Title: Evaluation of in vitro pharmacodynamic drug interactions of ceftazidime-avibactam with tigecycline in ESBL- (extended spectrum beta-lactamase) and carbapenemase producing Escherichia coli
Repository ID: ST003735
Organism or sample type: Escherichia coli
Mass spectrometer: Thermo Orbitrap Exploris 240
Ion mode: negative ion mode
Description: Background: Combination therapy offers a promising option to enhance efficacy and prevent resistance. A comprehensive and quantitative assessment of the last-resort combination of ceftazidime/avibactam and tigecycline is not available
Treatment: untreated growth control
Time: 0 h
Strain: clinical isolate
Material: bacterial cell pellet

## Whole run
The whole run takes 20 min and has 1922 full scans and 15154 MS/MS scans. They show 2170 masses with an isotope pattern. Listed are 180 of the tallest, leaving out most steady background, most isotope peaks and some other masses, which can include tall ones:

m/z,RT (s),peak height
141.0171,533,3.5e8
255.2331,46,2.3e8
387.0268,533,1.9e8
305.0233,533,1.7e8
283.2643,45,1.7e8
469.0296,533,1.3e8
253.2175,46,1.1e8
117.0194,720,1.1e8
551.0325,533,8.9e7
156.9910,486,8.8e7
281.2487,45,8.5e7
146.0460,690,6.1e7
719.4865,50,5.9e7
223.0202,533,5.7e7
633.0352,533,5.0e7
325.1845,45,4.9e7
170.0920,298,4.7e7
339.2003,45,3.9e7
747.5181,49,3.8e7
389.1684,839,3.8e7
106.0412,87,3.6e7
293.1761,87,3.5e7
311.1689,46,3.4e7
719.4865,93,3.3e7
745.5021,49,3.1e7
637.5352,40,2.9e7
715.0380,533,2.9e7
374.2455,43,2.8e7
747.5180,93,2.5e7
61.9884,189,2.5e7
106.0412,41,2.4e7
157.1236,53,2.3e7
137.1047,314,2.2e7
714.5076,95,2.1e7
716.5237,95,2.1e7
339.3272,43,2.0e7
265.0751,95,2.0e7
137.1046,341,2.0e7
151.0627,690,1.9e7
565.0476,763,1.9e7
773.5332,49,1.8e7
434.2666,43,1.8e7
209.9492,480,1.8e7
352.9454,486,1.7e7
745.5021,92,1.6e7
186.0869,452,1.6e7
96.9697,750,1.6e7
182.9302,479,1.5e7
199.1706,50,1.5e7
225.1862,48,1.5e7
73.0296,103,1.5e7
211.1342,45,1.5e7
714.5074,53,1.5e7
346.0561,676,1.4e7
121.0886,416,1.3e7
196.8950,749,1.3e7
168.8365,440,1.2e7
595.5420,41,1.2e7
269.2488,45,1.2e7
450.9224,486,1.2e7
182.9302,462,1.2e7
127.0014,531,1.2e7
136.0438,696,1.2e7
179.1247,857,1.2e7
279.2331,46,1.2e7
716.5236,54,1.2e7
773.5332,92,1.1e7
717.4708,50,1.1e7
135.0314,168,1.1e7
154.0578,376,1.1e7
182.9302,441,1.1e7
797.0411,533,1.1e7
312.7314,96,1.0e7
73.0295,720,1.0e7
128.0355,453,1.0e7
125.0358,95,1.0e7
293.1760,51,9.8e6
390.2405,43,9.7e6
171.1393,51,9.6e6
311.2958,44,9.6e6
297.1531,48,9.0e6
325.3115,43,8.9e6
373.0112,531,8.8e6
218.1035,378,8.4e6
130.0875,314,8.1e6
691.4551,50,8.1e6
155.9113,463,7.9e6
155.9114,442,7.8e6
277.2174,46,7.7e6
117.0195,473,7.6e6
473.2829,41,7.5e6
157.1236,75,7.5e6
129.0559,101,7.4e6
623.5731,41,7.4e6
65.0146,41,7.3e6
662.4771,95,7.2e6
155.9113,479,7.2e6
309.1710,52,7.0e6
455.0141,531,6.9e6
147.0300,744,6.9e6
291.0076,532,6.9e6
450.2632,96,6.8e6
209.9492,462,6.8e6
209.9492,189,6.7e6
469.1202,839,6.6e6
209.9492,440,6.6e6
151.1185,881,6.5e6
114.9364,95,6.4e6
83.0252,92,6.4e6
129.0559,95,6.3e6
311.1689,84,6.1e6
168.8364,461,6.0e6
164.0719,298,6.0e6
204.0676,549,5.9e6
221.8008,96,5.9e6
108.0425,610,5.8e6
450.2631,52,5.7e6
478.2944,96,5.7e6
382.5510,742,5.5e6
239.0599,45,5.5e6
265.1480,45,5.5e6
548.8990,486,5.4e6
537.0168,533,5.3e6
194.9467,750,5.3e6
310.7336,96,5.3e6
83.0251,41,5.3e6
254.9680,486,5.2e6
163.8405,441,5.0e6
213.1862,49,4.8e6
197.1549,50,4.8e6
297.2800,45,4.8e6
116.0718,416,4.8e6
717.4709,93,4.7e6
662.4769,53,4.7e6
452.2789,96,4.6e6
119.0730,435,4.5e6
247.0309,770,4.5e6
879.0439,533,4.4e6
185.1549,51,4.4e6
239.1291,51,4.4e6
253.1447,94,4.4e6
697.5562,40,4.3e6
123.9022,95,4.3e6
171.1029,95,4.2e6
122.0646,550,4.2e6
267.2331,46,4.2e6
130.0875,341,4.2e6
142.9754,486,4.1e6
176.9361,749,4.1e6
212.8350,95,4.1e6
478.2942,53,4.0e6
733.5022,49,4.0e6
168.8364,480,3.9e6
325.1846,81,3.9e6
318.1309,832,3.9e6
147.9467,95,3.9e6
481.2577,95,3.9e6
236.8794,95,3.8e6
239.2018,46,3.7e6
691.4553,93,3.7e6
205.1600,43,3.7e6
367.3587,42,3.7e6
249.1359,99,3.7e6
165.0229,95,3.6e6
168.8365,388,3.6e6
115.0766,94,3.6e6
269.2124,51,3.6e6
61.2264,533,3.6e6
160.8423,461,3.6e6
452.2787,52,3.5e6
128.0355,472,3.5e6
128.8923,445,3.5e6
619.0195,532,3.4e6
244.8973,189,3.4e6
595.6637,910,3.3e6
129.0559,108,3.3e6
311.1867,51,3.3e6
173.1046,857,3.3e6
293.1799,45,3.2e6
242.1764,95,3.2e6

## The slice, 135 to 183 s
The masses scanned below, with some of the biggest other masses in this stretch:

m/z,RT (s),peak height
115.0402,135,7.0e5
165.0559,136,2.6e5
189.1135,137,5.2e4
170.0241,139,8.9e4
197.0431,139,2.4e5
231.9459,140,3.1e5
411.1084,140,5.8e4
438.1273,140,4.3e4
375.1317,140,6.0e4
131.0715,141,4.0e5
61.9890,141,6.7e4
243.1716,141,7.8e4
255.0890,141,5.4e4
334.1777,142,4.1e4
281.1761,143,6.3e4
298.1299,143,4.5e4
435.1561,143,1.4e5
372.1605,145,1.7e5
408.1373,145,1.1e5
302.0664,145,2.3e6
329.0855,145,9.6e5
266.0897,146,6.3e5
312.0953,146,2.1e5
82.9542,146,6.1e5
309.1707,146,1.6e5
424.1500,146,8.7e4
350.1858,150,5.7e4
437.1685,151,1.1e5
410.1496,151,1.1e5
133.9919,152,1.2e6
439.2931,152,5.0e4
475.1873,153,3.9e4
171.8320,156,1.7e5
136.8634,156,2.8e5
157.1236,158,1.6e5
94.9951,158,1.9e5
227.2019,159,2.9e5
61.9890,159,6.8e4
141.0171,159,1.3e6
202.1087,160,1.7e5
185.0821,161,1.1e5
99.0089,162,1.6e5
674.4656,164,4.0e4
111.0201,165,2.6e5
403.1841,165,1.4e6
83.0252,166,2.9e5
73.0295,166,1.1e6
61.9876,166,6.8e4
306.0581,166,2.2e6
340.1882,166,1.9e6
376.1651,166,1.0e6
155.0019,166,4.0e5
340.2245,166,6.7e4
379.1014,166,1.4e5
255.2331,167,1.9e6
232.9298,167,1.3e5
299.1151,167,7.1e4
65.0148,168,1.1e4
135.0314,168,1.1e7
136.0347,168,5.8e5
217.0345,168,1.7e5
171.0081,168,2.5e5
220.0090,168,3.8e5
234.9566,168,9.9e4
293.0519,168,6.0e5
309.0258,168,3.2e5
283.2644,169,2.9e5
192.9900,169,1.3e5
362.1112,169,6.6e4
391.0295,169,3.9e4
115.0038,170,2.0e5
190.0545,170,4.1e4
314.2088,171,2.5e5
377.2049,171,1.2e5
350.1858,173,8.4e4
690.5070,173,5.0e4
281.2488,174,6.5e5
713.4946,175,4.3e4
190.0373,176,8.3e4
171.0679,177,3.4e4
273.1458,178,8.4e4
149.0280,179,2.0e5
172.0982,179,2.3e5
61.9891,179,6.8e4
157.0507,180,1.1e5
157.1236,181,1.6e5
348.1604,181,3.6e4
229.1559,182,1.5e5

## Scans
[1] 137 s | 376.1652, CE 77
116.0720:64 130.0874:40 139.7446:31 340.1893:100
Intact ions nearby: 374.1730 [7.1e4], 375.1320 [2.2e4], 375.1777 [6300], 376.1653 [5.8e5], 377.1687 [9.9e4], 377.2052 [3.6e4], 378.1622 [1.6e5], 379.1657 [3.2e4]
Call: Ion formula C16H27ClN3O5-; adduct and structure open. Another ion of the same compound would help confirm this.

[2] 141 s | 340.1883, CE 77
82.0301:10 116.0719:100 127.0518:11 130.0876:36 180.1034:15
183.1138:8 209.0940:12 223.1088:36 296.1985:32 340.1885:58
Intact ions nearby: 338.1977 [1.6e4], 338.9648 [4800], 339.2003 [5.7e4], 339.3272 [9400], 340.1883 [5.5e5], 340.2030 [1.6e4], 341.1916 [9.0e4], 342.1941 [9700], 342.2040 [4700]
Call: Elutes with scan 1, and the two masses fit one molecule, C16H27N3O5, as [M+Cl]- there and [M-H]- here. The ion is then C16H26N3O5-.
Assigned peaks:
- 82.0301 C4H4NO-
- 116.0719 C5H10NO2-
- 127.0518 C5H7N2O2-
- 130.0876 C6H12NO2-
- 180.1034 C10H14NO2-
- 183.1138 C9H15N2O2-
- 209.0940 C10H13N2O3-
- 223.1088 C11H15N2O3-
- 296.1985 C15H26N3O3-
- 340.1885 C16H26N3O5- (precursor)

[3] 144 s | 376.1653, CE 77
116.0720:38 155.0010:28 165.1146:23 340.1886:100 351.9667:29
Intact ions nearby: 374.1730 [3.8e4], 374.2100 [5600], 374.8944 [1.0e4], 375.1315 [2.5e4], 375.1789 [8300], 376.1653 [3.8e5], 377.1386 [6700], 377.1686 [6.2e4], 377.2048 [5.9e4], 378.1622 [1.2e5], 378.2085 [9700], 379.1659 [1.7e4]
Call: Likely formula C16H27N3O5 ([M+Cl]-, ion C16H27ClN3O5-). Another ion of the same compound would help confirm this. Estimated probability 0.87.
Assigned peaks:
- 116.0720 C5H10NO2-
- 155.0010 C6H4ClN2O-
- 340.1886 C16H26N3O5-

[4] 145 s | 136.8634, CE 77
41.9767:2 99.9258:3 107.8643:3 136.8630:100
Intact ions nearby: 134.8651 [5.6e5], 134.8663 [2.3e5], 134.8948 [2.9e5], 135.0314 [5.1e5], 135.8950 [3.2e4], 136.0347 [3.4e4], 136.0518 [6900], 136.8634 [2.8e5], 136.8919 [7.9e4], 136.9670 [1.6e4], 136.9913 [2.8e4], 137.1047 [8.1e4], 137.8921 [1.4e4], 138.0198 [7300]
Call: Likely inorganic or metal-containing ion. A better scan would help confirm this. Estimated probability 0.78.

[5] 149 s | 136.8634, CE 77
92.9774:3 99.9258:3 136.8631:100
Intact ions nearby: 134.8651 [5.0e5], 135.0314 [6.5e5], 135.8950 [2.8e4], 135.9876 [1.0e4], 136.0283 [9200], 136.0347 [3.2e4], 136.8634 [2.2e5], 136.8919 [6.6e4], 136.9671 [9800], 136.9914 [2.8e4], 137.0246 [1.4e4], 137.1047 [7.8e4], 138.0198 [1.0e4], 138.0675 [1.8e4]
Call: Likely inorganic or metal-containing ion. A better scan would help confirm this. Estimated probability 0.78.

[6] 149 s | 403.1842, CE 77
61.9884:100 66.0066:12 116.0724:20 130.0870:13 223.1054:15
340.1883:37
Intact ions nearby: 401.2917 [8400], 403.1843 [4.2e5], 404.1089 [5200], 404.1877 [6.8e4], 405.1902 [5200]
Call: Elutes with scan 3, and the two masses fit one molecule, C16H27N3O5, as [M+Cl]- there and [M+NO3]- here. Without that clue: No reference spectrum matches. Candidate ion formulas, none certain: C16H27N4O8- 0.14.

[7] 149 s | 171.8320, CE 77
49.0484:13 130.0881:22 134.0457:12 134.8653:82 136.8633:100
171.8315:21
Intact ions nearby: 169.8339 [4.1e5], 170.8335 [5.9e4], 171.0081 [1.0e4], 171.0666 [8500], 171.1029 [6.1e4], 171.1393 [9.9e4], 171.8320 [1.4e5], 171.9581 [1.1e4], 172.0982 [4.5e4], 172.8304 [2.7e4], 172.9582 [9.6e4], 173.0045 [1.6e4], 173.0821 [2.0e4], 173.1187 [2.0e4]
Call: Likely inorganic or metal-containing ion. A better scan would help confirm this. Estimated probability 0.78.

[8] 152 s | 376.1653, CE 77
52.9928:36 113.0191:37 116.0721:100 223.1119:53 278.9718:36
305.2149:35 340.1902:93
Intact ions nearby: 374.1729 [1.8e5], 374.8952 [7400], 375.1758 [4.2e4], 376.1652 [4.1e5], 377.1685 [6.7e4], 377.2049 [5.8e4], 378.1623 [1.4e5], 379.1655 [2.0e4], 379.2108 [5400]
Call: Ion formula C16H27ClN3O5-; adduct and structure open. Another ion of the same compound would help confirm this.

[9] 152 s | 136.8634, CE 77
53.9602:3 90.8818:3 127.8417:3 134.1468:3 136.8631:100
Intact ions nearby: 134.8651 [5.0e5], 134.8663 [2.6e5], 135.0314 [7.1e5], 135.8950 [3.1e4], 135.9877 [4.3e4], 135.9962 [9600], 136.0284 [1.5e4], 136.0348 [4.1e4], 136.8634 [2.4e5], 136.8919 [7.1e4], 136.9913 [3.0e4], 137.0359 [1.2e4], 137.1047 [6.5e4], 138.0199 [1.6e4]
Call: Likely inorganic or metal-containing ion. A better scan would help confirm this. Estimated probability 0.78.

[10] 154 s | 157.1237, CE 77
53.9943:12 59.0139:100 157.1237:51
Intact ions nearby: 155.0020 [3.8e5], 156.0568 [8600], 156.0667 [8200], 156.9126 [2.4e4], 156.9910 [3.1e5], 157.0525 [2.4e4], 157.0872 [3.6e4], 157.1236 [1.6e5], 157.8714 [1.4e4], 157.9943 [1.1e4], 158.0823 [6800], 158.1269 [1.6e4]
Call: Likely formula C9H18O2 ([M-H]-, ion C9H17O2-). A better scan would help confirm this. Estimated probability 0.82. The spectrum may be mixed.
Candidates for C9H18O2 [M-H]-, with the chance of each:
- Heptyl acetate, CCCCCCCOC(C)=O 0.26
- something else 0.74
Assigned peaks:
- 59.0139 C2H3O2-
- 157.1237 C9H17O2- (precursor)

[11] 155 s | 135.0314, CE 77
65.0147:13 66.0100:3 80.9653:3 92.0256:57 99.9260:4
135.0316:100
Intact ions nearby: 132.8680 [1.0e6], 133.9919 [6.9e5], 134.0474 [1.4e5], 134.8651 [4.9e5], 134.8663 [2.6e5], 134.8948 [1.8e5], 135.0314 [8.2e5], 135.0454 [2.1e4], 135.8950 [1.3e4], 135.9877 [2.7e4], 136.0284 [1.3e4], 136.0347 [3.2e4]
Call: Ion formula C5H3N4O-; adduct and structure open. Estimated probability 0.98. Likely class: Imidazopyrimidines. A better scan would help confirm this. The spectrum may be mixed.
Assigned peaks:
- 65.0147 C3HN2-
- 92.0256 C4H2N3-
- 135.0316 C5H3N4O- (precursor)

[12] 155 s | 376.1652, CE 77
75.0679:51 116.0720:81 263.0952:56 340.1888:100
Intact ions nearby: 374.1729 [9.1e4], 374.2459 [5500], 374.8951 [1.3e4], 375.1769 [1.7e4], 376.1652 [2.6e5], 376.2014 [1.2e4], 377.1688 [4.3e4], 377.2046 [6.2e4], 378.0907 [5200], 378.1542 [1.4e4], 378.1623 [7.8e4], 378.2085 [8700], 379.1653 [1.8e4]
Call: Likely formula C16H27N3O5 ([M+Cl]-, ion C16H27ClN3O5-). Another ion of the same compound would help confirm this. Estimated probability 0.89.
Assigned peaks:
- 116.0720 C5H10NO2-
- 263.0952 C14H16ClN2O-
- 340.1888 C16H26N3O5-

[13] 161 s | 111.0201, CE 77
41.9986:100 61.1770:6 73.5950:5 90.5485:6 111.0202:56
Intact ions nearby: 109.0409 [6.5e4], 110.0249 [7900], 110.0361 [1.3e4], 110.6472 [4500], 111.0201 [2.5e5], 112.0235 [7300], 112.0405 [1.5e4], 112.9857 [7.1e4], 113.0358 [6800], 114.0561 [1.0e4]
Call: Ion formula C4H3N2O2-; adduct and structure open. A better scan would help confirm this. Estimated probability 0.98.
Assigned peaks:
- 41.9986 CNO-
- 111.0202 C4H3N2O2- (precursor)

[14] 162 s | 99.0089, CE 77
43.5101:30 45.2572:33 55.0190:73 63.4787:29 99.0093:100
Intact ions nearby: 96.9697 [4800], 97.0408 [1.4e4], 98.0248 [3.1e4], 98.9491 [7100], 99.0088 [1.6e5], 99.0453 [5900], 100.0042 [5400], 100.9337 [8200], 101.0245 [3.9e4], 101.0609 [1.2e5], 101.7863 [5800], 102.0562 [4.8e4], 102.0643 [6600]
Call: Ion formula C4H3O3-; adduct and structure open. A better scan would help confirm this.

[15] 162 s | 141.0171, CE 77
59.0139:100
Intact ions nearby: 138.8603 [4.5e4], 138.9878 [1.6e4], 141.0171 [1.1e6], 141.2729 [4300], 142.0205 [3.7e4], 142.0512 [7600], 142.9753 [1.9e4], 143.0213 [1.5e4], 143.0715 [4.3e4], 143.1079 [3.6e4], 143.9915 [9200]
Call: Best ion formula, uncertain: C4H6NaO4-. Another ion of the same compound would help confirm this. Estimated probability 0.76.
Assigned peaks:
- 59.0139 C2H3O2-

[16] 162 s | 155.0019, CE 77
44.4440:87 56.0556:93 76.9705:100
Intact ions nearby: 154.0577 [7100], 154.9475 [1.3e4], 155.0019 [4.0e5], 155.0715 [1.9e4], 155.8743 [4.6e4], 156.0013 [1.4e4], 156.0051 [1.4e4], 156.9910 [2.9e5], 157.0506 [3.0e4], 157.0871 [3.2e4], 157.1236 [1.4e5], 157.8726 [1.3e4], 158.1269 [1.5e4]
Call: Best ion formula, uncertain: C3H7O5S-. A better scan would help confirm this.

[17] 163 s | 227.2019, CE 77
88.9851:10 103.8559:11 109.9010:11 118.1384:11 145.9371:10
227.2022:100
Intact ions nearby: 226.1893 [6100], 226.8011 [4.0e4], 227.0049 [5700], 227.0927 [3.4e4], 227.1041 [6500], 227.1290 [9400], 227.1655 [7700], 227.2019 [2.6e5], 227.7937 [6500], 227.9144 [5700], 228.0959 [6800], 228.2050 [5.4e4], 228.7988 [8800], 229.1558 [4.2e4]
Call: Best ion formula, uncertain: C14H27O2-.

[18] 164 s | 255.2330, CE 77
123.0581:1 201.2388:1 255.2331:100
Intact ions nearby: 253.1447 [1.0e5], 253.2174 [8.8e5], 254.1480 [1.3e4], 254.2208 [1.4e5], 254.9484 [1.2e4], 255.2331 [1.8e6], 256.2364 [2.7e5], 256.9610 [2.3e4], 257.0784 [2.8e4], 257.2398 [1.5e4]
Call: Ion formula C16H31O2-; adduct and structure open. A better scan would help confirm this.

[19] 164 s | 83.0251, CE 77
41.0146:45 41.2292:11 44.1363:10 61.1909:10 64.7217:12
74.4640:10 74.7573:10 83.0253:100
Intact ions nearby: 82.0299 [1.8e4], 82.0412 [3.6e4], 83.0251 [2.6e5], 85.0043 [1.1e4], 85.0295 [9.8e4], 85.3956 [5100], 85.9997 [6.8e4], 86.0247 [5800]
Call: Ion formula C3H3N2O-; adduct and structure open. A better scan would help confirm this.

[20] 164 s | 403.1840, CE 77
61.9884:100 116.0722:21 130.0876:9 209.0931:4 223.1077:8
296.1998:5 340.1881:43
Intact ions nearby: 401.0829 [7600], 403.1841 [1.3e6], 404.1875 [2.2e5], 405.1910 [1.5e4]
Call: This mass peaks at the same time as that of scan 3, and together they fit one molecule, C16H27N3O5, as [M+Cl]- there and [M+NO3]- here. Without that clue: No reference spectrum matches. Candidate ion formulas, none certain: C16H27N4O8- 0.61. Under C16H27N4O8-: fragments: 209.0931 C10H13N2O3-, 130.0876 C6H12NO2-, 116.0722 C5H10NO2-.

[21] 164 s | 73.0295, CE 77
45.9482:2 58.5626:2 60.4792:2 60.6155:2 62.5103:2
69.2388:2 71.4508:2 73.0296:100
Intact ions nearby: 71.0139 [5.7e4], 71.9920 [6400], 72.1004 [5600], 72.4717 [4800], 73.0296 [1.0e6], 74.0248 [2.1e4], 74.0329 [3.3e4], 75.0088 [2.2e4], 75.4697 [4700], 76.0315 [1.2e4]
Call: Best ion formula, uncertain: C3H5O2-. A better scan would help confirm this.

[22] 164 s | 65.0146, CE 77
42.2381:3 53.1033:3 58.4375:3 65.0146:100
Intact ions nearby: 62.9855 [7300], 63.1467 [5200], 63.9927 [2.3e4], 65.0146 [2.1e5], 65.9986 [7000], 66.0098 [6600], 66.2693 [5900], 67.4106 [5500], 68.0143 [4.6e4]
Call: Ion formula C3HN2-; adduct and structure open. Possibly formed in the source.

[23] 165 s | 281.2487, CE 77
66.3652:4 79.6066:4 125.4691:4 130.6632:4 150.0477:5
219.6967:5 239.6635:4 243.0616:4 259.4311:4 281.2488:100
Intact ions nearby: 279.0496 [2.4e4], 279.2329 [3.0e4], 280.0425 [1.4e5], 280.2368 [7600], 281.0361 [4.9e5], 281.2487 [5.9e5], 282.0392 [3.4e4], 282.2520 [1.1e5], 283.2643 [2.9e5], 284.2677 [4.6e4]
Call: Ion formula C18H33O2-; adduct and structure open. A better scan would help confirm this.

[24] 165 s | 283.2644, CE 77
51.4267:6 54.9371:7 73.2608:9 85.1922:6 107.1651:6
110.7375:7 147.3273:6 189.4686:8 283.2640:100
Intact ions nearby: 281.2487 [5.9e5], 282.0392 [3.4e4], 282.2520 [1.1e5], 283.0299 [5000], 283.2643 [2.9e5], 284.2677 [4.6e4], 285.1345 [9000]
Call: Best ion formula, uncertain: C18H35O2-. A better scan would help confirm this.

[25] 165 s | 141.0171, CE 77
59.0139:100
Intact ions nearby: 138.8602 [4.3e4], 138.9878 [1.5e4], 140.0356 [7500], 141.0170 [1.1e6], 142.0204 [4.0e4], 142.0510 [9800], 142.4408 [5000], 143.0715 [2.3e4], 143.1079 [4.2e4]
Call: Best ion formula, uncertain: C4H6NaO4-. Another ion of the same compound would help confirm this. Estimated probability 0.83.
Assigned peaks:
- 59.0139 C2H3O2-

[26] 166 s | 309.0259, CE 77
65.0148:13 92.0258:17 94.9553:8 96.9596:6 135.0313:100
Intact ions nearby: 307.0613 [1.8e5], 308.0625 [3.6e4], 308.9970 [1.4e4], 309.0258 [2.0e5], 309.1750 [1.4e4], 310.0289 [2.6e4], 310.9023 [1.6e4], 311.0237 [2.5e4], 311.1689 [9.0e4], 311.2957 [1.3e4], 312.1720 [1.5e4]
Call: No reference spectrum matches. Formula: undetermined.

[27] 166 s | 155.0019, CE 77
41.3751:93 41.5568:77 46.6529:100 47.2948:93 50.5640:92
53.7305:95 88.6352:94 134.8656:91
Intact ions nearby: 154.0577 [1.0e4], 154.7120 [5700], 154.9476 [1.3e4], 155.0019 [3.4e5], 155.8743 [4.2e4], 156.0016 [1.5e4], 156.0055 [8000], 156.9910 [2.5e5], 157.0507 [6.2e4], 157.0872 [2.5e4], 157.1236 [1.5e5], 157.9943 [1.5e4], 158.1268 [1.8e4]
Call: Best ion formula, uncertain: C3H7O5S-. A better scan would help confirm this. Some main peaks are unassigned, so the spectrum may be mixed.

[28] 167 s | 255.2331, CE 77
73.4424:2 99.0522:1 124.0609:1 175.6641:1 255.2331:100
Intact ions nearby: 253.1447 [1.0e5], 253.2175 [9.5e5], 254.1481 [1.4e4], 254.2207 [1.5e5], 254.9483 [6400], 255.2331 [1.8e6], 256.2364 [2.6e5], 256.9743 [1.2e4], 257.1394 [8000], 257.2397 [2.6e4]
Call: Ion formula C16H31O2-; adduct and structure open. A better scan would help confirm this.

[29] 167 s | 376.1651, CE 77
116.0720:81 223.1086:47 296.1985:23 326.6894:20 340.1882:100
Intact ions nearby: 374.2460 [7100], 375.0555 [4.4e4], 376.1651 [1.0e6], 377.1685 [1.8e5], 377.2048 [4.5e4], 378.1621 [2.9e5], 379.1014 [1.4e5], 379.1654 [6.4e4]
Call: Best ion formula, uncertain: C16H27ClN3O5-. Estimated probability 0.67.
Candidates for C16H27N3O5 [M+Cl]-, with the chance of each:
- CCC(C)C(NC(=O)C1CCC(=O)N1)C(=O)NC(C(=O)O)C(C)C (in silico) 0.10
- CC(C)CC(NC(=O)C1CCC(=O)N1)C(=O)NC(C(=O)O)C(C)C (in silico) 0.03
- something else 0.87
Assigned peaks:
- 116.0720 C5H10NO2-
- 223.1086 C11H15N2O3-
- 296.1985 C15H26N3O3-
- 340.1882 C16H26N3O5-

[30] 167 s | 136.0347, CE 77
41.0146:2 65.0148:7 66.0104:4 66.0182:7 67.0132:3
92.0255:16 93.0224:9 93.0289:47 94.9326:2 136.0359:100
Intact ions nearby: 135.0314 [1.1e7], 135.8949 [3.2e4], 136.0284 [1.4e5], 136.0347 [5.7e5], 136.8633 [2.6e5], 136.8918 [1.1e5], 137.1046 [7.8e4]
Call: Ion formula C5H3N4O-; adduct and structure open. What was isolated is the M+1 isotope of that ion.

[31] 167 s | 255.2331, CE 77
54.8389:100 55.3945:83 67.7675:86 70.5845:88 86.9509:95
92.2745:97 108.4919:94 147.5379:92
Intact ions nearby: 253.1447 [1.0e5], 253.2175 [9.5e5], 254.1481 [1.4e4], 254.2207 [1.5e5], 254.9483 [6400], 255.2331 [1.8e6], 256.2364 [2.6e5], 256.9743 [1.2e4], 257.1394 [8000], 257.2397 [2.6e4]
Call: Ion formula C16H31O2-; adduct and structure open. A better scan would help confirm this. Some main peaks are unassigned, so the spectrum may be mixed.

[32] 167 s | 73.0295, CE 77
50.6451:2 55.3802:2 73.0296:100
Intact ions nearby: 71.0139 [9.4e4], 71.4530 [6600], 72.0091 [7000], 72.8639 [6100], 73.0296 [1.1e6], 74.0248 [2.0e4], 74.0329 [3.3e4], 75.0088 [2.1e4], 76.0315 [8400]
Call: Best ion formula, uncertain: C3H5O2-. A better scan would help confirm this.

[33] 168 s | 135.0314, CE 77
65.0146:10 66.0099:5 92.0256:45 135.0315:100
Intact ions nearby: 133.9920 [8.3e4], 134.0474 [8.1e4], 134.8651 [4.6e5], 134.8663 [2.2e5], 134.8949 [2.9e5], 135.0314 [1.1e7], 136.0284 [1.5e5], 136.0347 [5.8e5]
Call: Ion formula C5H3N4O-; adduct and structure open. Estimated probability 1.00. Likely class: Imidazopyrimidines.
Assigned peaks:
- 65.0146 C3HN2-
- 92.0256 C4H2N3-
- 135.0315 C5H3N4O- (precursor)

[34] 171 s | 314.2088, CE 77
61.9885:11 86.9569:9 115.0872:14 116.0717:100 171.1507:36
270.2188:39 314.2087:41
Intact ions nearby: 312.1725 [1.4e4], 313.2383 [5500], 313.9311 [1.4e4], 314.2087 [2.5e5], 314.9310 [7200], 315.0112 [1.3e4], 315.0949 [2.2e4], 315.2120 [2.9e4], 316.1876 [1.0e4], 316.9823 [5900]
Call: Ion formula C15H28N3O4-; adduct and structure open. Estimated probability 1.00. Likely class: Polypeptides.
Assigned peaks:
- 115.0872 C5H11N2O-
- 116.0717 C5H10NO2-
- 171.1507 C9H19N2O-
- 270.2188 C14H28N3O2-
- 314.2087 C15H28N3O4- (precursor)

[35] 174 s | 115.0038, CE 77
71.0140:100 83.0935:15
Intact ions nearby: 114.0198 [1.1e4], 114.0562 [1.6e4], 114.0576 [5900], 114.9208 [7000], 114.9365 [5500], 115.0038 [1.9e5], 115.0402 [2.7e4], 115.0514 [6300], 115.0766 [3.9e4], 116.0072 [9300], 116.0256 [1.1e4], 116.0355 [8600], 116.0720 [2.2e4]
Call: Likely formula C4H4O4 ([M-H]-, ion C4H3O4-). Estimated probability 0.97.
Candidates for C4H4O4 [M-H]-, with the chance of each:
- Fumaric acid, O=C(O)C=CC(=O)O 0.22
- 3-hydroxy-4-oxobut-2-enoic acid, O=CC(O)=CC(=O)O 0.06
- 2-methyl-3-oxooxirane-2-carboxylic acid, CC1(C(=O)O)OC1=O 0.03
- something else 0.69
Assigned peaks:
- 71.0140 C3H3O2-

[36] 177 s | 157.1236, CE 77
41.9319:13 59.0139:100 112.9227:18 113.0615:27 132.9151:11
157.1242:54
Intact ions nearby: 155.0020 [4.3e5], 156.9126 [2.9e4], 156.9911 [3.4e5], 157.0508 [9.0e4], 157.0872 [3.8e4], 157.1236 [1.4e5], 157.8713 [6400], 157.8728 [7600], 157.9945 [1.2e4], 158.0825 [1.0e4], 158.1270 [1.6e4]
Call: Likely formula C9H18O2 ([M-H]-, ion C9H17O2-). Estimated probability 0.97.
Assigned peaks:
- 59.0139 C2H3O2-
- 113.0615 C6H9O2-
- 157.1242 C9H17O2- (precursor)

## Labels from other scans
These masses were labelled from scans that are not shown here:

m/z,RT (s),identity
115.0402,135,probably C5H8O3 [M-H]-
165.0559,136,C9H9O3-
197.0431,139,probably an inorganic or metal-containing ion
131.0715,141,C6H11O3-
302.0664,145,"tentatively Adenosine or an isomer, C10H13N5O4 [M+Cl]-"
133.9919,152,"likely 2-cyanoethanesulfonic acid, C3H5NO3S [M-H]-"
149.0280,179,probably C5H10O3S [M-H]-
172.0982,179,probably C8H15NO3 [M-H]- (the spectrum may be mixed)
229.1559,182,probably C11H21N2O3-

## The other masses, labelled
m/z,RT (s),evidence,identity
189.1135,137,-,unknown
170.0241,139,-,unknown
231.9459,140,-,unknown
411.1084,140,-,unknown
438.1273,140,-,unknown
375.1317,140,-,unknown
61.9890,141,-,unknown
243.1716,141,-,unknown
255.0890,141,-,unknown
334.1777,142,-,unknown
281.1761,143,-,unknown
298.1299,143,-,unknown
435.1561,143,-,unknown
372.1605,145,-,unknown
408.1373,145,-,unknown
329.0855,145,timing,probably [M+NO3]- of the molecule that gives 302.0664 (tentatively Adenosine or an isomer)
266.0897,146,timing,probably [M-H]- of the molecule that gives 302.0664 (tentatively Adenosine or an isomer)
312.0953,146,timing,probably [M+HCOO]- of the molecule that gives 302.0664 (tentatively Adenosine or an isomer)
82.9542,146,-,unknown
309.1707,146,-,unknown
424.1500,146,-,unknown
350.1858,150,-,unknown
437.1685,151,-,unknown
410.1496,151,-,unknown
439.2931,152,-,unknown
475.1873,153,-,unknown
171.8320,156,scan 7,probably an inorganic or metal-containing ion
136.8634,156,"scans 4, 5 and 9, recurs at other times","probably an inorganic or metal-containing ion (perhaps background, or a peak's tail)"
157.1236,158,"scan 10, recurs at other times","probably C9H18O2 [M-H]- (the spectrum may be mixed) (perhaps background, or a peak's tail)"
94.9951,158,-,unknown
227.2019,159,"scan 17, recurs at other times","tentatively C14H27O2- (perhaps background, or a peak's tail)"
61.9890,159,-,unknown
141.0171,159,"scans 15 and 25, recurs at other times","tentatively C4H6NaO4- (perhaps background, or a peak's tail)"
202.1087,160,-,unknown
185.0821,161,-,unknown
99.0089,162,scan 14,probably C4H3O3-
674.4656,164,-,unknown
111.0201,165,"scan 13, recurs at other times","probably C4H3N2O2- (perhaps background, or a peak's tail)"
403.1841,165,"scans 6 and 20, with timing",probably [M+NO3]- of the molecule that gives 376.1651 (C16H27N3O5)
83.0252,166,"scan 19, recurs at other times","probably C3H3N2O- (perhaps background, or a peak's tail)"
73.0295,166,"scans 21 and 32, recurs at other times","tentatively C3H5O2- (perhaps background, or a peak's tail)"
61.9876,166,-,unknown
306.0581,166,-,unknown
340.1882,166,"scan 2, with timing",probably [M-H]- of the molecule that gives 376.1651 (C16H27N3O5)
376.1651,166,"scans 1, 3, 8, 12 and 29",probably C16H27N3O5 [M+Cl]-
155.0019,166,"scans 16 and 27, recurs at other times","tentatively C3H7O5S- (perhaps background, or a peak's tail)"
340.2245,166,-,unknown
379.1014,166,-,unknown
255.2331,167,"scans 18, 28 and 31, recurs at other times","probably C16H31O2- (perhaps background, or a peak's tail)"
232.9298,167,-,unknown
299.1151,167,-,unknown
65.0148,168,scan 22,probably C3HN2-
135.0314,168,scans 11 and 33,"probably C5H3N4O- (the spectrum may be mixed), which with 171.0081, 217.0345 and 293.0519 fits [M-H]- of C5H4N4O"
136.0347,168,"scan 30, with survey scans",probably an isotope peak of 135.0314
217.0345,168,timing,probably [M-H+CH3COONa]- of the molecule that gives 135.0314 (C5H4N4O)
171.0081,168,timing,probably [M+Cl]- of the molecule that gives 135.0314 (C5H4N4O)
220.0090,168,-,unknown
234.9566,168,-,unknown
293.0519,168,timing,probably [2M+Na-2H]- of the molecule that gives 135.0314 (C5H4N4O)
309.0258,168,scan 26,unknown
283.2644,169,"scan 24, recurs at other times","tentatively C18H35O2- (perhaps background, or a peak's tail)"
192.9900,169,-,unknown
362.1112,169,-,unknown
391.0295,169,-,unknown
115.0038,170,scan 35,probably C4H4O4 [M-H]-
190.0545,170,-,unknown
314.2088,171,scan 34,"C15H28N3O4-, which with 350.1858 and 377.2049 fits [M-H]- of C15H29N3O4"
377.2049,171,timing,probably [M+NO3]- of the molecule that gives 314.2088 (C15H29N3O4)
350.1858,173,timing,probably [M+Cl]- of the molecule that gives 314.2088 (C15H29N3O4)
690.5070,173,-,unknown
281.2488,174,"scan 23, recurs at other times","probably C18H33O2- (perhaps background, or a peak's tail)"
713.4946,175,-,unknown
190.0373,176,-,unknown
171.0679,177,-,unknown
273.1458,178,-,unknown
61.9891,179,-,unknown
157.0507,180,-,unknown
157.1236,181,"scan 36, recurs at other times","probably C9H18O2 [M-H]- (perhaps background, or a peak's tail)"
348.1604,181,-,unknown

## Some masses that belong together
- At 145 s, 4 masses probably come from one molecule, tentatively Adenosine or an isomer (C10H13N5O4): 302.0664 [M+Cl]-, 266.0897 [M-H]-, 312.0953 [M+HCOO]- and 329.0855 [M+NO3]-.
- At 166 s, 3 masses probably come from one molecule, C16H27N3O5: 376.1651 [M+Cl]-, 340.1882 [M-H]- and 403.1841 [M+NO3]-.
- At 168 s, 4 masses probably come from one molecule, C5H4N4O: 135.0314 [M-H]-, 171.0081 [M+Cl]-, 217.0345 [M-H+CH3COONa]- and 293.0519 [2M+Na-2H]-.
- At 171 s, 3 masses probably come from one molecule, C15H29N3O4: 314.2088 [M-H]-, 350.1858 [M+Cl]- and 377.2049 [M+NO3]-.